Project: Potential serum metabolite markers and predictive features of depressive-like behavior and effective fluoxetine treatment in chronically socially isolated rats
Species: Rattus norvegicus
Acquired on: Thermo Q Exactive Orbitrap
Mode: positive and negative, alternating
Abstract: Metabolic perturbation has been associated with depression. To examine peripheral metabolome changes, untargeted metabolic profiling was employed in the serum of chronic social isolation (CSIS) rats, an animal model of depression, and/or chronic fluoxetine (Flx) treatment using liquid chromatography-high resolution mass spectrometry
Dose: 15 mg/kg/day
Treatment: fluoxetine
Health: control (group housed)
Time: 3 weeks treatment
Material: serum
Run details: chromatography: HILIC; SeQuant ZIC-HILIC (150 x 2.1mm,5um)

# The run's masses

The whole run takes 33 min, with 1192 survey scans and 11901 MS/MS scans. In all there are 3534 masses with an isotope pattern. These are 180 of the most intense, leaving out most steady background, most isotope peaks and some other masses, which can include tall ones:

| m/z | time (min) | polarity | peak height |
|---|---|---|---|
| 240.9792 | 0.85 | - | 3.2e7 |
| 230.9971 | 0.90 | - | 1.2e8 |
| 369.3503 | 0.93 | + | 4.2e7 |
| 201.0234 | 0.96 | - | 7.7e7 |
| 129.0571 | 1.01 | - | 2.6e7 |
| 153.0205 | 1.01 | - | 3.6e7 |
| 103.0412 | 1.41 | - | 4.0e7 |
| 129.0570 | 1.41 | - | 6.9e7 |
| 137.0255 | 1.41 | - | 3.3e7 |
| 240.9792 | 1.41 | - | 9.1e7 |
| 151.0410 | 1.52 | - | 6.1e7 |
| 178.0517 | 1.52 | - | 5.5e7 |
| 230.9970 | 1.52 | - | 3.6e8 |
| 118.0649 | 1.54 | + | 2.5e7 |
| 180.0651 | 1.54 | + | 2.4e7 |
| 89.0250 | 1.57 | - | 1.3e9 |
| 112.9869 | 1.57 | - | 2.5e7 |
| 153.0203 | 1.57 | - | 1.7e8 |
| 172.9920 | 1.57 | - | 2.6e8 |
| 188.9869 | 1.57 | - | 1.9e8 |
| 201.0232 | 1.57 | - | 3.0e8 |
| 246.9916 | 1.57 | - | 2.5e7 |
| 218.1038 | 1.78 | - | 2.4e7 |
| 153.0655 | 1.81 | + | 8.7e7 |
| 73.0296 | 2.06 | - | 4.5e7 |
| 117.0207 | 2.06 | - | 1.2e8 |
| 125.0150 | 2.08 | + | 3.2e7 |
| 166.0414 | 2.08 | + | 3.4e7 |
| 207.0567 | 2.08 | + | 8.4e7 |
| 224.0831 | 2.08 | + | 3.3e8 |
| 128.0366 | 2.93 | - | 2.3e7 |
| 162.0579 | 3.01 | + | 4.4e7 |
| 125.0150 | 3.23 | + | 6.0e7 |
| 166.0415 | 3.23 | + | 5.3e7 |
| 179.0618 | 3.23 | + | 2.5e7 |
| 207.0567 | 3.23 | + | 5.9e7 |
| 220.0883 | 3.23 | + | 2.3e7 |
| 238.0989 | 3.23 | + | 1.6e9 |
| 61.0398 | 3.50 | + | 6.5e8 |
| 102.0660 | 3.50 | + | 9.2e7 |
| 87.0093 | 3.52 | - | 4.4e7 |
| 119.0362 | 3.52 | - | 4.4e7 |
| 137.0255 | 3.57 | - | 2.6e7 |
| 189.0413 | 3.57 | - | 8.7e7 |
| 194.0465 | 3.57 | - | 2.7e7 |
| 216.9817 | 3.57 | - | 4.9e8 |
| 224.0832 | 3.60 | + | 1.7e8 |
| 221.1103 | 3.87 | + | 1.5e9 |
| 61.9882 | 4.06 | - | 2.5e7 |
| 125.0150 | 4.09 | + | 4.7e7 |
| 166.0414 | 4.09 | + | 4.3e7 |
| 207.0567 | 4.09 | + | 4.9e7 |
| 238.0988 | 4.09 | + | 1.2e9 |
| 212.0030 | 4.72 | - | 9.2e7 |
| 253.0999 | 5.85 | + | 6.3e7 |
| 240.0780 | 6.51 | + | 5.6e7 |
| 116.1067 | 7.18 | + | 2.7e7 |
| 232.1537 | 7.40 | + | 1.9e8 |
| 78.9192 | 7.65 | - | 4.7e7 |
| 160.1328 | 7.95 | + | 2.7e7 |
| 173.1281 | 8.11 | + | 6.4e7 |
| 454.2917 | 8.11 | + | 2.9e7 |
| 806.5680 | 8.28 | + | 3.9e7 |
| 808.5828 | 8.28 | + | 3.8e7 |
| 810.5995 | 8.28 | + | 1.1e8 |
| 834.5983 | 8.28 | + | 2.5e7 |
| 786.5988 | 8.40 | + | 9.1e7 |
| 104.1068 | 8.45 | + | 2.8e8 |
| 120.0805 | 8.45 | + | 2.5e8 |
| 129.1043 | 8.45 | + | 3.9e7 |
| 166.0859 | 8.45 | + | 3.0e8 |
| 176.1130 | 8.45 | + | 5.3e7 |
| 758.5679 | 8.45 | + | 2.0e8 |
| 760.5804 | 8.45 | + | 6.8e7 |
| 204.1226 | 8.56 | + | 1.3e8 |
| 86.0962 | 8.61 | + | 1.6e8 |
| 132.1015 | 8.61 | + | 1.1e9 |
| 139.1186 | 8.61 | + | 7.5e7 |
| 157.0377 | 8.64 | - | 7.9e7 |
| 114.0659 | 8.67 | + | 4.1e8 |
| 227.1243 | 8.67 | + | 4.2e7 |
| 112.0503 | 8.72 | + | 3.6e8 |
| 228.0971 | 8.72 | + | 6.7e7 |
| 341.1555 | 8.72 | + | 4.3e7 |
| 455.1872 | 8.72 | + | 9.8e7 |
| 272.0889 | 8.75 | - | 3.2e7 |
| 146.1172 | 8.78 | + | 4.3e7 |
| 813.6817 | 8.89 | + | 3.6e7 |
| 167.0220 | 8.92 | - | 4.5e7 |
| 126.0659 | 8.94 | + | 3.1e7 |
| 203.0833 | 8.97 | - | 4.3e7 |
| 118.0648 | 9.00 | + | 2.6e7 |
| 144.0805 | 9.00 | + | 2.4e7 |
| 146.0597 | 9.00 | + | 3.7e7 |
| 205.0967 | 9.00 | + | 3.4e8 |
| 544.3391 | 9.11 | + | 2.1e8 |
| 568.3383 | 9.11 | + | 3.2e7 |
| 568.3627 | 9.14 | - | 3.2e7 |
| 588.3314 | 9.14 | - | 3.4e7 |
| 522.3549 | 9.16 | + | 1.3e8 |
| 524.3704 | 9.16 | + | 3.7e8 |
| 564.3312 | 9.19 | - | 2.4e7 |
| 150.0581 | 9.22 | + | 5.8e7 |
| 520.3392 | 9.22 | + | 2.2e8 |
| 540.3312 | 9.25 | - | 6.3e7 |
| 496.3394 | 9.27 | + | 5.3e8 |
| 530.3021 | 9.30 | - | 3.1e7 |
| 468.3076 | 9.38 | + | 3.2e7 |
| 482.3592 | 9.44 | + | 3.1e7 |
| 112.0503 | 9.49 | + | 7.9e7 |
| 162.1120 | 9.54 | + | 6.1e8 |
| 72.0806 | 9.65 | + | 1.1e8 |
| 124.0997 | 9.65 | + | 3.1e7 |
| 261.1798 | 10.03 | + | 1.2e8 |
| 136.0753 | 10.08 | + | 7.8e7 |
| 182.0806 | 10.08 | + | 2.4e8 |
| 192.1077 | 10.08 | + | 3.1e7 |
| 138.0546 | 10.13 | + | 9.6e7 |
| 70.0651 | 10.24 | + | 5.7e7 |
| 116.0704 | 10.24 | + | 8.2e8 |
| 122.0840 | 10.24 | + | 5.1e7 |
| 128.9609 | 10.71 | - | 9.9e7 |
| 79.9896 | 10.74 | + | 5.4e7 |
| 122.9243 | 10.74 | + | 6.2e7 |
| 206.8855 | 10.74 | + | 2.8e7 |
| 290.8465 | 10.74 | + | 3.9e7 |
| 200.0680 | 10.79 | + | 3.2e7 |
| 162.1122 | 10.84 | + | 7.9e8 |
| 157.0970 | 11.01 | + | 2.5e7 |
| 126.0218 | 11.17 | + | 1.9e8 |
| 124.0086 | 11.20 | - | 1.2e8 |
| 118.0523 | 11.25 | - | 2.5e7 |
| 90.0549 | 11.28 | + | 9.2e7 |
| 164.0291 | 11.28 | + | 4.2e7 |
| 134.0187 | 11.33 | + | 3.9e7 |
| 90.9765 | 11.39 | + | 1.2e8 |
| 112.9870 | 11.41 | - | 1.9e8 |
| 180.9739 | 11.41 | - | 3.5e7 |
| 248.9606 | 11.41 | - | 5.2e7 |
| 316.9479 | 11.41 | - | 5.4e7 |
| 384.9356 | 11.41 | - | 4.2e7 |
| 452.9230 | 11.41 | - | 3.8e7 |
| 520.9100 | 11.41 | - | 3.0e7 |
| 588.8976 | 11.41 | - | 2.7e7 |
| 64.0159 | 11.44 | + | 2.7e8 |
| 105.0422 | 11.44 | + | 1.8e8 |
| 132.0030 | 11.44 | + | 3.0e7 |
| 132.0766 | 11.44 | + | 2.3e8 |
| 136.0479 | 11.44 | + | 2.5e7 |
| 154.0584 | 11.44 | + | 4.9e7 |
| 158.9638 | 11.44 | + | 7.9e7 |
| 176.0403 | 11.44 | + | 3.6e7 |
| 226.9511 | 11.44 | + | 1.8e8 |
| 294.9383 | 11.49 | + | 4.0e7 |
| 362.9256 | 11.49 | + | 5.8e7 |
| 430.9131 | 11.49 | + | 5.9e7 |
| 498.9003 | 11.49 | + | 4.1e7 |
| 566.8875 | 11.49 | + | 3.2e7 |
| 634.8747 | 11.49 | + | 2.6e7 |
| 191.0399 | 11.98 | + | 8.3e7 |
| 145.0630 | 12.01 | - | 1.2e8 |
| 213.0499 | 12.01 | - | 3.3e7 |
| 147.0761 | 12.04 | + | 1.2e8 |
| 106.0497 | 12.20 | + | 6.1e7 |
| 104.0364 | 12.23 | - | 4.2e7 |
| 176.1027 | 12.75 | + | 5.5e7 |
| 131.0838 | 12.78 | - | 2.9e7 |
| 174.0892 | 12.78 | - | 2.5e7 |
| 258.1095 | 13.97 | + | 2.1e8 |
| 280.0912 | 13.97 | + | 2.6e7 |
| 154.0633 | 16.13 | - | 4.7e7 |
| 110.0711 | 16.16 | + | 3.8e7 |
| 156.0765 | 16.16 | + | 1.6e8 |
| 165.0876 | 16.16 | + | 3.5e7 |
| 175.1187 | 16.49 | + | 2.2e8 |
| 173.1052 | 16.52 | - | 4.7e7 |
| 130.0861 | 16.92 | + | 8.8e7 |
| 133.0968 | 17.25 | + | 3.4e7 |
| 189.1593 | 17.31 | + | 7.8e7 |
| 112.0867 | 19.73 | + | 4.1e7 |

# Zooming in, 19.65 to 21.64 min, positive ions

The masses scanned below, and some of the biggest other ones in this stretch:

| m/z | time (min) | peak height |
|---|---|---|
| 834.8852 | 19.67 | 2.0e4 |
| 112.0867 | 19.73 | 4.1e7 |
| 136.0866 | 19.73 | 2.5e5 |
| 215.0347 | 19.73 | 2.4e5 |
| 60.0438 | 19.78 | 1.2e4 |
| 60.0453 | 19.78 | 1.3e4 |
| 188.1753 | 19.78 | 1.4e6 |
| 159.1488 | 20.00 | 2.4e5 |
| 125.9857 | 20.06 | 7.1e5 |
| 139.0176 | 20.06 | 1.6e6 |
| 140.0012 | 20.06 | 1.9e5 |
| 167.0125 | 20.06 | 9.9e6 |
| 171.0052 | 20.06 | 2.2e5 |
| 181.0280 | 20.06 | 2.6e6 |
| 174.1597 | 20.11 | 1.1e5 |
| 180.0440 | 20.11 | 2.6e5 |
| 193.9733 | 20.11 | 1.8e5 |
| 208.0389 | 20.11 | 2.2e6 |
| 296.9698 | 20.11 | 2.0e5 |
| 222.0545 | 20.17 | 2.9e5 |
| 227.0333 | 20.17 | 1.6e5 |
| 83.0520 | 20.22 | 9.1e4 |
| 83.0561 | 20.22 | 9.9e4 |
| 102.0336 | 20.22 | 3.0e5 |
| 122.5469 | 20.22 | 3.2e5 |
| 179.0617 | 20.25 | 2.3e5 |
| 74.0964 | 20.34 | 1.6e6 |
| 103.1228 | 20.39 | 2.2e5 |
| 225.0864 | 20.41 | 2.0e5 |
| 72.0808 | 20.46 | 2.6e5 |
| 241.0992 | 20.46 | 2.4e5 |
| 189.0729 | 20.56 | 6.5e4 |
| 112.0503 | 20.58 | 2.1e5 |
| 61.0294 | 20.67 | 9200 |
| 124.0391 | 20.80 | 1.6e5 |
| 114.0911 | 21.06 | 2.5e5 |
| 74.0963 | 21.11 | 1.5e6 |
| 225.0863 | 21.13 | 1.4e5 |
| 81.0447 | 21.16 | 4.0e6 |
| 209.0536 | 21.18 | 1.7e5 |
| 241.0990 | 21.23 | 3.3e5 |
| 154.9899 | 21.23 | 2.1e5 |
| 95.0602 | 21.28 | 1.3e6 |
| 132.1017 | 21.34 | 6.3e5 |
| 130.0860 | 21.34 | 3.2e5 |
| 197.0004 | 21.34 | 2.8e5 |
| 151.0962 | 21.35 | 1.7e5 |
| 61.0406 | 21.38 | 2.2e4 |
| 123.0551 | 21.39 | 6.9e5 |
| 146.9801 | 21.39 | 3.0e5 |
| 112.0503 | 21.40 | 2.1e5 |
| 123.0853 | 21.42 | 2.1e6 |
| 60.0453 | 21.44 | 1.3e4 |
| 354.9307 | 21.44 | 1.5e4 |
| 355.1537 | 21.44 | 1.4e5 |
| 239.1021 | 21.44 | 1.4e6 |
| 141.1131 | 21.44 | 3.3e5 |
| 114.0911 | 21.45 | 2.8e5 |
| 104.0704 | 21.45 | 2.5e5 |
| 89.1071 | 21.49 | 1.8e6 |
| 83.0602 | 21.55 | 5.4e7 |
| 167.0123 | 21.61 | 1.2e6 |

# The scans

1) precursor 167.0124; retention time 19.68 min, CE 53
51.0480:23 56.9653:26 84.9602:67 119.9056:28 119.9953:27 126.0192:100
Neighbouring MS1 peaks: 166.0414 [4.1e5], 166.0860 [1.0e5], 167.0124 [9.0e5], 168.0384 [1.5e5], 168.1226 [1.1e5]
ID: Likely inorganic or metal-containing ion. This scan alone may not settle the call.

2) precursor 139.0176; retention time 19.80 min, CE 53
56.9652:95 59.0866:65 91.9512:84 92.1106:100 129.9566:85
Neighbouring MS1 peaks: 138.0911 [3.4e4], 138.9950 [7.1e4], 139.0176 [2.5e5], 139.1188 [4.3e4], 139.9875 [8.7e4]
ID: Likely inorganic or metal-containing ion.

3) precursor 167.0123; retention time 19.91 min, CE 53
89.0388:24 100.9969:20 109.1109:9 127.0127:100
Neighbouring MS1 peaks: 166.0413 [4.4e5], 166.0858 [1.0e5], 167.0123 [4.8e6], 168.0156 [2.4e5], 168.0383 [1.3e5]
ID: Likely inorganic or metal-containing ion. This scan alone may not settle the call.

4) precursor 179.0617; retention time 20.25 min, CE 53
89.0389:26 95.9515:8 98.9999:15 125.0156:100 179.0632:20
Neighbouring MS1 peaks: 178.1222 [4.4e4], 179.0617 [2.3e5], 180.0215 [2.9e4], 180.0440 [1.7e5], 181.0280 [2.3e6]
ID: Best ion formula, uncertain: C11H12Cl+.
Assigned peaks:
89.0389 = C7H5+
98.9999 = C5H4Cl+
125.0156 = C7H6Cl+
179.0632 = C11H12Cl+ (precursor)
Possible structures for C11H13ClO [M+H-H2O]+ (probability):
1-(4-chlorophenyl)cyclopentan-1-ol, OC1(c2ccc(Cl)cc2)CCCC1: 0.13
1-(2-chlorophenyl)cyclopentan-1-ol, OC1(c2ccccc2Cl)CCCC1: 0.06
not listed: 0.81

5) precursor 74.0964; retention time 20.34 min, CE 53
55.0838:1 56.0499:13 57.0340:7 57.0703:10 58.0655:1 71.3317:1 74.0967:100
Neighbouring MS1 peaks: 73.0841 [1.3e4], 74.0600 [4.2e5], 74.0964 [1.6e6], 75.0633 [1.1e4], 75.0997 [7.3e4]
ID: Ion C4H12N+, likely [M+H]+ of C4H11N; structure open.

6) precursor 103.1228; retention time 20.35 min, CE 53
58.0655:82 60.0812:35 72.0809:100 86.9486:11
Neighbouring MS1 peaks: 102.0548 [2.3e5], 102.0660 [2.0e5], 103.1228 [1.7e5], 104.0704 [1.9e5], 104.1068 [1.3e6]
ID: Ion C5H15N2+, likely [M+H]+ of C5H14N2; structure open. Likely class: Organonitrogen compounds.
Assigned peaks:
58.0655 = C3H8N+
60.0812 = C3H10N+
72.0809 = C4H10N+

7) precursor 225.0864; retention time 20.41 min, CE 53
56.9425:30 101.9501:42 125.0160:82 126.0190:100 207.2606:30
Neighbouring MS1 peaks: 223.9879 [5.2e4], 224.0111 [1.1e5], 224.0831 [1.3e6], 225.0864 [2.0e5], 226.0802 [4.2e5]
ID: Best ion formula, uncertain: C10H13N2O4+. Much of the strong signal is not assigned to this ion.

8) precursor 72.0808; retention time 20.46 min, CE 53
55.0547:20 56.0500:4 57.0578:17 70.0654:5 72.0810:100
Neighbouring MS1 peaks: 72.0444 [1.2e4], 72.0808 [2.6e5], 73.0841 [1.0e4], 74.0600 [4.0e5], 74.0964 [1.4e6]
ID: The ion is C4H10N+.
Assigned peaks:
55.0547 = C4H7+
56.0500 = C3H6N+
72.0810 = C4H10N+ (precursor)

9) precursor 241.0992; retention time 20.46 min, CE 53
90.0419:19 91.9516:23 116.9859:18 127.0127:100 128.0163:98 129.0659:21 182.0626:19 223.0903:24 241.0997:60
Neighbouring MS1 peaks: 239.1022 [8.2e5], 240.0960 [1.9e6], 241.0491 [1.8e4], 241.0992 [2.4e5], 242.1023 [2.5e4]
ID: Neutral losses: H2O to 223.0903. Formula: undetermined. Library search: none.

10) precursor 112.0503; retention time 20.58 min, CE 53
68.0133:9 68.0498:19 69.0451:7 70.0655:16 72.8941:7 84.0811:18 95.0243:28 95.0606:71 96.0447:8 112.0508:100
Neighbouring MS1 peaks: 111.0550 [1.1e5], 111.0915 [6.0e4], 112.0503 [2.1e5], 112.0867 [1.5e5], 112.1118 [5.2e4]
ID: Ion C4H6N3O+, likely [M+H]+ of C4H5N3O; structure open. The spectrum may be mixed.

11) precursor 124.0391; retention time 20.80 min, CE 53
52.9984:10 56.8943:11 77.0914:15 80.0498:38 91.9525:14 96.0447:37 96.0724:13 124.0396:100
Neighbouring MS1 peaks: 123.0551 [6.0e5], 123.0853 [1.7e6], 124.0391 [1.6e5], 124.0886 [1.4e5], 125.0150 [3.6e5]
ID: Ion C6H6NO2+, likely [M+H]+ of C6H5NO2; structure open.
Assigned peaks:
80.0498 = C5H6N+
96.0447 = C5H6NO+
124.0396 = C6H6NO2+ (precursor)
Possible structures for C6H5NO2 [M+H]+ (probability):
nicotinic acid, O=C(O)c1cccnc1: 0.13
Isonicotinic acid, O=C(O)c1ccncc1: 0.13
1,4-dihydrofuro[3,4-b]pyrrol-6-one, O=C1OCc2cc[nH]c21: 0.05
not listed: 0.69

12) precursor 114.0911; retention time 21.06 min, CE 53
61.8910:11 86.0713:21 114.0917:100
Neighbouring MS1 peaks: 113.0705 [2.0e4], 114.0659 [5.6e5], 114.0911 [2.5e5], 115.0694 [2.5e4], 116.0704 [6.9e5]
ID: The ion is C6H12NO+. This scan alone may not settle the call. The spectrum may be mixed.

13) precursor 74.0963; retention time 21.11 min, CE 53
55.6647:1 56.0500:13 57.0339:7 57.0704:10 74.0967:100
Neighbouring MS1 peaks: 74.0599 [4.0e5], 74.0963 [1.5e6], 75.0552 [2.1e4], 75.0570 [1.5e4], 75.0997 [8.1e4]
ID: Best ion formula, uncertain: C4H12N+.

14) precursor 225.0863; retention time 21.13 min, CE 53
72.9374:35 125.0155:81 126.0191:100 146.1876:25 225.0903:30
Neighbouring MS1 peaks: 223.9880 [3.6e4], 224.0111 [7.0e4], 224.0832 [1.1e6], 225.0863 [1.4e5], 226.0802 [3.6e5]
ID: The ion is C12H15ClNO+. The selected precursor is its M+1 isotope peak.

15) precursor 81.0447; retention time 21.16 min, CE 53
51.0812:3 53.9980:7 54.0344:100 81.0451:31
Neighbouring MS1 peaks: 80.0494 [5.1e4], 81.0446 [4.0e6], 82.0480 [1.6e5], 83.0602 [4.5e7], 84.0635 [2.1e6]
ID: Ion C4H5N2+, likely [M+H]+ of C4H4N2; structure open.
Assigned peaks:
54.0344 = C3H4N+
81.0451 = C4H5N2+ (precursor)
Possible structures for C4H4N2 [M+H]+ (probability):
Pyrimidine, c1cncnc1: 0.37
Pyrazine, c1cnccn1: 0.25
Pyridazine, c1ccnnc1: 0.10
not listed: 0.28

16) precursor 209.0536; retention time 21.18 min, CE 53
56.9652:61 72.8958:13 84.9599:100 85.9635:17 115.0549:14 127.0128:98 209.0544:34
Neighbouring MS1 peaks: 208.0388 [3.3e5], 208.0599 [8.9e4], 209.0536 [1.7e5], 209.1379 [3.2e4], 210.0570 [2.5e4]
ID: The ion is C12H12ClO+. The selected precursor is its M+2 isotope peak.

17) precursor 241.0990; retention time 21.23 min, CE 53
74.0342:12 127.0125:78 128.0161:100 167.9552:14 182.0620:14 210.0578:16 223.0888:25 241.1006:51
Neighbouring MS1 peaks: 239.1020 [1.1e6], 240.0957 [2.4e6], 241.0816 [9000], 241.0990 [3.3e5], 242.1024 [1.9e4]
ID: Neutral losses: H2O to 223.0888, CH5N to 210.0578. Formula: undetermined. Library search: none.

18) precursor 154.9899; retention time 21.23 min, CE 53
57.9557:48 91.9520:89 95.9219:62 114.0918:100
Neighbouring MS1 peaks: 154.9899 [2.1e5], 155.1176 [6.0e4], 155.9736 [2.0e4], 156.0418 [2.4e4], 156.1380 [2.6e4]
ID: Likely inorganic or metal-containing ion.

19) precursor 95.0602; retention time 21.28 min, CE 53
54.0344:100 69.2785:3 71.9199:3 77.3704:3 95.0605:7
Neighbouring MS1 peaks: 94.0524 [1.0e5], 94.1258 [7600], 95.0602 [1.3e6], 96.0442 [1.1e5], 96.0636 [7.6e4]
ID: The ion is C5H7N2+. This scan alone may not settle the call.
Assigned peaks:
54.0344 = C3H4N+
95.0605 = C5H7N2+ (precursor)

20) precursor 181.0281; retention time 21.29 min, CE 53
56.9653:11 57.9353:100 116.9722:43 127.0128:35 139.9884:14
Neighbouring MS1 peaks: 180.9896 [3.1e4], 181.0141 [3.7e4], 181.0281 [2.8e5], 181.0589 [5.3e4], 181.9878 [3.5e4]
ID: Likely inorganic or metal-containing ion.

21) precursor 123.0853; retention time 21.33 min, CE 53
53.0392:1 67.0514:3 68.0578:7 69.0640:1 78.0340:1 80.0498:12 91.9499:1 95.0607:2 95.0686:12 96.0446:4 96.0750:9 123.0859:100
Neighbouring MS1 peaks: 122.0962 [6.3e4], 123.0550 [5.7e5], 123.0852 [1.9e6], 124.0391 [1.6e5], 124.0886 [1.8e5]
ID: Neutral losses: HCN to 96.0750. Formula: undetermined. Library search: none.

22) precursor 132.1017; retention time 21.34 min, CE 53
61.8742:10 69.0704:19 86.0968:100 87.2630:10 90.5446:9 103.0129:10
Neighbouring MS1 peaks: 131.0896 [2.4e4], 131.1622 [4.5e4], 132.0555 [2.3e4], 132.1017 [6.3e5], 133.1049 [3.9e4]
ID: Ion C6H14NO2+, likely [M+H]+ of C6H13NO2; structure open.
Assigned peaks:
69.0704 = C5H9+
86.0968 = C5H12N+
Possible structures for C6H13NO2 [M+H]+ (probability):
Isoleucine, CCC(C)C(N)C(=O)O: 0.41
Leucine, CC(C)CC(N)C(=O)O: 0.13
2-hydroxy-3-methylpentanamide, CCC(C)C(O)C(N)=O: 0.06
not listed: 0.40

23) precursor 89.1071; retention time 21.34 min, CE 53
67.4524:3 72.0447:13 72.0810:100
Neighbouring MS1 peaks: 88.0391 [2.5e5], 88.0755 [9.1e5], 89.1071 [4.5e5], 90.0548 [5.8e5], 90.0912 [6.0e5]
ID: Best structure, with high confidence: Putrescine, NCCCCN (C4H12N2, [M+H]+).
Assigned peaks:
72.0810 = C4H10N+
Possible structures for C4H12N2 [M+H]+ (probability):
Putrescine, NCCCCN: 0.91
not listed: 0.09

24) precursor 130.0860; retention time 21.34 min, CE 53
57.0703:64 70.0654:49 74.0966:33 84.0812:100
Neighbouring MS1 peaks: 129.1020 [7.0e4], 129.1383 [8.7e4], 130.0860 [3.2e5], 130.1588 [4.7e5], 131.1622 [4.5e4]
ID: Ion C6H12NO2+, likely [M+H]+ of C6H11NO2; structure open. The spectrum may be mixed.
Assigned peaks:
57.0703 = C4H9+
70.0654 = C4H8N+
74.0966 = C4H12N+
84.0812 = C5H10N+
Possible structures for C6H11NO2 [M+H]+ (probability):
Pipecolic acid, O=C(O)C1CCCCN1: 0.34
not listed: 0.66

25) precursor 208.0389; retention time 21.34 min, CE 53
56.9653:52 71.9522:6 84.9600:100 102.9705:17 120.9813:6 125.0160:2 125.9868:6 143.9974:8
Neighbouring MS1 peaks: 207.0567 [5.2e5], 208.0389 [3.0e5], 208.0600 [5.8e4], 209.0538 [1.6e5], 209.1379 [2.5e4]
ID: Likely inorganic or metal-containing ion.

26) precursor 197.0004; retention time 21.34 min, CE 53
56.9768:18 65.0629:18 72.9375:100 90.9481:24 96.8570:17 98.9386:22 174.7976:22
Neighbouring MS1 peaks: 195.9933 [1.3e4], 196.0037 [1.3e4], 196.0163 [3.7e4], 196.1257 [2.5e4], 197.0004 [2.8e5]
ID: Likely inorganic or metal-containing ion.

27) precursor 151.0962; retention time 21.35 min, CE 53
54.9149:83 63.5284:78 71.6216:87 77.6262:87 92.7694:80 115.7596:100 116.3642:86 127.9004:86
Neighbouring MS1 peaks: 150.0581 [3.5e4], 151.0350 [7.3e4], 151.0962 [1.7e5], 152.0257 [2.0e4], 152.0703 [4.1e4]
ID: Best ion formula, uncertain: C6H15O4+. This scan alone may not settle the call. Much of the strong signal is not assigned to this ion.

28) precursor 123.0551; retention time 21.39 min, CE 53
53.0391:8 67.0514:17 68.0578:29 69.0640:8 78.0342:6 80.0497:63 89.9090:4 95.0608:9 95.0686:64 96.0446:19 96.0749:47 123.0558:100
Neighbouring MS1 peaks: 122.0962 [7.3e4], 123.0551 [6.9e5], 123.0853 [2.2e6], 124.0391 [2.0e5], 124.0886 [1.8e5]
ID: The ion is C6H7N2O+. The spectrum may be mixed.

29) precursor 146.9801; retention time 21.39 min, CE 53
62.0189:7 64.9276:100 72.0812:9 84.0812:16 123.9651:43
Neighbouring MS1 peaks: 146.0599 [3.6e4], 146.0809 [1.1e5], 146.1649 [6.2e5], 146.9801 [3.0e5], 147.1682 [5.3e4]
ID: Likely inorganic or metal-containing ion.

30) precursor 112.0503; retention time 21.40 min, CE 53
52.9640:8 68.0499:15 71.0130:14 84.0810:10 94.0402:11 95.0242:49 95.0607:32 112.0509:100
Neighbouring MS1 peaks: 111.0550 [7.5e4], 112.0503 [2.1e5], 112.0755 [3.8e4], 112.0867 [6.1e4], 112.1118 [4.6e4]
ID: [M+H]+ of C4H5N3O; a weak lead is Cytosine, N=c1ccnc(O)[nH]1 or something close to it.

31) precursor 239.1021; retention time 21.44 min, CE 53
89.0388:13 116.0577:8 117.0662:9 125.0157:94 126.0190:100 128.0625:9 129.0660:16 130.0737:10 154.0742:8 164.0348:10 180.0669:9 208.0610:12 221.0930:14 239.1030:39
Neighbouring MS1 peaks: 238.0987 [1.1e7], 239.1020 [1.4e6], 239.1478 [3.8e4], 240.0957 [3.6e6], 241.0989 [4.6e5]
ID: The ion is C13H17ClNO+. The selected precursor is its M+1 isotope peak.

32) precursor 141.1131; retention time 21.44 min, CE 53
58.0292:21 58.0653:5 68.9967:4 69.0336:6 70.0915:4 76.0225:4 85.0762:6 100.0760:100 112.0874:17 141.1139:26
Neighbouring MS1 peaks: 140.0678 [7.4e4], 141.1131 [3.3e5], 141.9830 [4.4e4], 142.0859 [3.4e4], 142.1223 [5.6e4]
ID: The ion is C6H13N4+. Much of the strong signal is not assigned to this ion.

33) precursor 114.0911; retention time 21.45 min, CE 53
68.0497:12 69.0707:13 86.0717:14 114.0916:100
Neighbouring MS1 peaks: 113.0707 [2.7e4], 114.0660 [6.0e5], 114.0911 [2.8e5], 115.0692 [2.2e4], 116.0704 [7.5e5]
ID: Ion C6H12NO+, likely [M+H]+ of C6H11NO; structure open. The spectrum may be mixed.
Assigned peaks:
68.0497 = C4H6N+
69.0707 = C5H9+
114.0916 = C6H12NO+ (precursor)
Possible structures for C6H11NO [M+H]+ (probability):
Caprolactam, OC1=NCCCCC1: 0.27
not listed: 0.73

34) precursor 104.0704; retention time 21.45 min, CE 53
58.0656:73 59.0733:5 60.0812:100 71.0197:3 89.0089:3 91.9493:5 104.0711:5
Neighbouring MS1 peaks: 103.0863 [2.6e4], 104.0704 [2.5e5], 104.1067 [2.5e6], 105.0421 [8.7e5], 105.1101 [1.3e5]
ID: Ion C4H10NO2+, likely [M+H]+ of C4H9NO2; structure open. The spectrum may be mixed.
Assigned peaks:
58.0656 = C3H8N+
60.0812 = C3H10N+
104.0711 = C4H10NO2+ (precursor)

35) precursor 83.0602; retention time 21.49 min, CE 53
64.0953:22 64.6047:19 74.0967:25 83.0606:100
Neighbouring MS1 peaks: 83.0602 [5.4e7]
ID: The ion is C4H7N2+. This scan alone may not settle the call.

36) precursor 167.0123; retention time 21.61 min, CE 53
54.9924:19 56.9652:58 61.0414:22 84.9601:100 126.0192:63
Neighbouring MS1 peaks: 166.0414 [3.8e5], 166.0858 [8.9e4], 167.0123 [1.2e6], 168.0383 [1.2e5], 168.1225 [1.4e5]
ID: Likely inorganic or metal-containing ion. This scan alone may not settle the call.

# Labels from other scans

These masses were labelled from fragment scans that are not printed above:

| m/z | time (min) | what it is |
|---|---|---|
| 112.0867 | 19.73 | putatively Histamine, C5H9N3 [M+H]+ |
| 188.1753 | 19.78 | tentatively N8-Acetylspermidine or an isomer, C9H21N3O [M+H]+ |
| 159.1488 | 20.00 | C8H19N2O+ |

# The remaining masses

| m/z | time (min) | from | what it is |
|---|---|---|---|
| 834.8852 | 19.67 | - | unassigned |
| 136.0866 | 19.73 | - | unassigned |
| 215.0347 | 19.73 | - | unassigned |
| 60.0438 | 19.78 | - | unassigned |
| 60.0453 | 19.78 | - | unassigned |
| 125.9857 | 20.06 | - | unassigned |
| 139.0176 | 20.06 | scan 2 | probably an inorganic or metal-containing ion |
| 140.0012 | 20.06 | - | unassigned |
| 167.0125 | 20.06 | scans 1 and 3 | probably an inorganic or metal-containing ion |
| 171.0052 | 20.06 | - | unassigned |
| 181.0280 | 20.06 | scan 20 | probably an inorganic or metal-containing ion |
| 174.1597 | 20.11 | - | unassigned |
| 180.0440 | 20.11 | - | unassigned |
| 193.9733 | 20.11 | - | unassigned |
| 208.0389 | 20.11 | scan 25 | probably an inorganic or metal-containing ion |
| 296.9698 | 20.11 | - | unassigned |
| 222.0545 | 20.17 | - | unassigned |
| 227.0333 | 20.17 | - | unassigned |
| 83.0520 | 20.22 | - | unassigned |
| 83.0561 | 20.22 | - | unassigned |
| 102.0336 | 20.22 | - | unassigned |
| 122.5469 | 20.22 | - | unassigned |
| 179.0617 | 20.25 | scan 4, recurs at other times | tentatively C11H12Cl+ (perhaps background, or a peak's tail) |
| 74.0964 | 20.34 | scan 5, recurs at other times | probably C4H11N [M+H]+ (perhaps background, or a peak's tail) |
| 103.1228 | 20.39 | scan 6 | probably C5H14N2 [M+H]+ |
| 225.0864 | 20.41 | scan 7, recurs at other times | tentatively C10H13N2O4+ (the spectrum may be mixed) (perhaps background, or a peak's tail) |
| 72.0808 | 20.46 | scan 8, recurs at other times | C4H10N+ (perhaps background, or a peak's tail) |
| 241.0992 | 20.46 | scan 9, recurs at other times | unassigned (perhaps background, or a peak's tail) |
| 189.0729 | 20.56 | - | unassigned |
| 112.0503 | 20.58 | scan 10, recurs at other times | probably C4H5N3O [M+H]+ (the spectrum may be mixed) (perhaps background, or a peak's tail) |
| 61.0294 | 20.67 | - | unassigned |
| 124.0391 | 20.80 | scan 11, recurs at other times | probably C6H5NO2 [M+H]+ (perhaps background, or a peak's tail) |
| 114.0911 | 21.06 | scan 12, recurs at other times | probably C6H12NO+ (the spectrum may be mixed) (perhaps background, or a peak's tail) |
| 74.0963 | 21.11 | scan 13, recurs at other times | tentatively C4H12N+ (perhaps background, or a peak's tail) |
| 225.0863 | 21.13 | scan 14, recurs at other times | perhaps an isotope peak of C12H15ClNO+ (perhaps background, or a peak's tail) |
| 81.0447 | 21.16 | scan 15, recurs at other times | probably C4H4N2 [M+H]+ (perhaps background, or a peak's tail) |
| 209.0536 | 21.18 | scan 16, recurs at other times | perhaps an isotope peak of C12H12ClO+ (perhaps background, or a peak's tail) |
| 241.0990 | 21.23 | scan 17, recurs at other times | unassigned (perhaps background, or a peak's tail) |
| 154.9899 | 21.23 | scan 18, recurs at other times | probably an inorganic or metal-containing ion (perhaps background, or a peak's tail) |
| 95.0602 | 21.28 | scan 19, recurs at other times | probably C5H7N2+ (perhaps background, or a peak's tail) |
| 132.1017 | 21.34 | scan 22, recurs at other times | probably C6H13NO2 [M+H]+ (perhaps background, or a peak's tail) |
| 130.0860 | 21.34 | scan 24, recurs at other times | probably C6H11NO2 [M+H]+ (the spectrum may be mixed) (perhaps background, or a peak's tail) |
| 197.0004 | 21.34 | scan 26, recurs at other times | probably an inorganic or metal-containing ion (perhaps background, or a peak's tail) |
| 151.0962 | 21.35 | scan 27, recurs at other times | tentatively C6H15O4+ (the spectrum may be mixed) (perhaps background, or a peak's tail) |
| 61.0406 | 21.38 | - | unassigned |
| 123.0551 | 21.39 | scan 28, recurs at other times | probably C6H7N2O+ (the spectrum may be mixed) (perhaps background, or a peak's tail) |
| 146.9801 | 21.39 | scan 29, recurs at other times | probably an inorganic or metal-containing ion (perhaps background, or a peak's tail) |
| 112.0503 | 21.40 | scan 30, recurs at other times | tentatively Cytosine or an isomer, C4H5N3O [M+H]+ (perhaps background, or a peak's tail) |
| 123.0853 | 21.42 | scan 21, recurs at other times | unassigned (perhaps background, or a peak's tail) |
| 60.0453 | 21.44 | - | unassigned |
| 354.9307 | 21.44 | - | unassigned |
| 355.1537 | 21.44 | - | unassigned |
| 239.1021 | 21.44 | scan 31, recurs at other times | perhaps an isotope peak of C13H17ClNO+ (perhaps background, or a peak's tail) |
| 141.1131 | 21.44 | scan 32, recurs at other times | probably C6H13N4+ (the spectrum may be mixed) (perhaps background, or a peak's tail) |
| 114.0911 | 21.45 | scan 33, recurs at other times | probably C6H11NO [M+H]+ (the spectrum may be mixed) (perhaps background, or a peak's tail) |
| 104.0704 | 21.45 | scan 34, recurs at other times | probably C4H9NO2 [M+H]+ (the spectrum may be mixed) (perhaps background, or a peak's tail) |
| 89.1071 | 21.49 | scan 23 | Putrescine, C4H12N2 [M+H]+ |
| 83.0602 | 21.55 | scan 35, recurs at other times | probably C4H7N2+ (perhaps background, or a peak's tail) |
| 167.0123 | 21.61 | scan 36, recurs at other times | probably an inorganic or metal-containing ion (perhaps background, or a peak's tail) |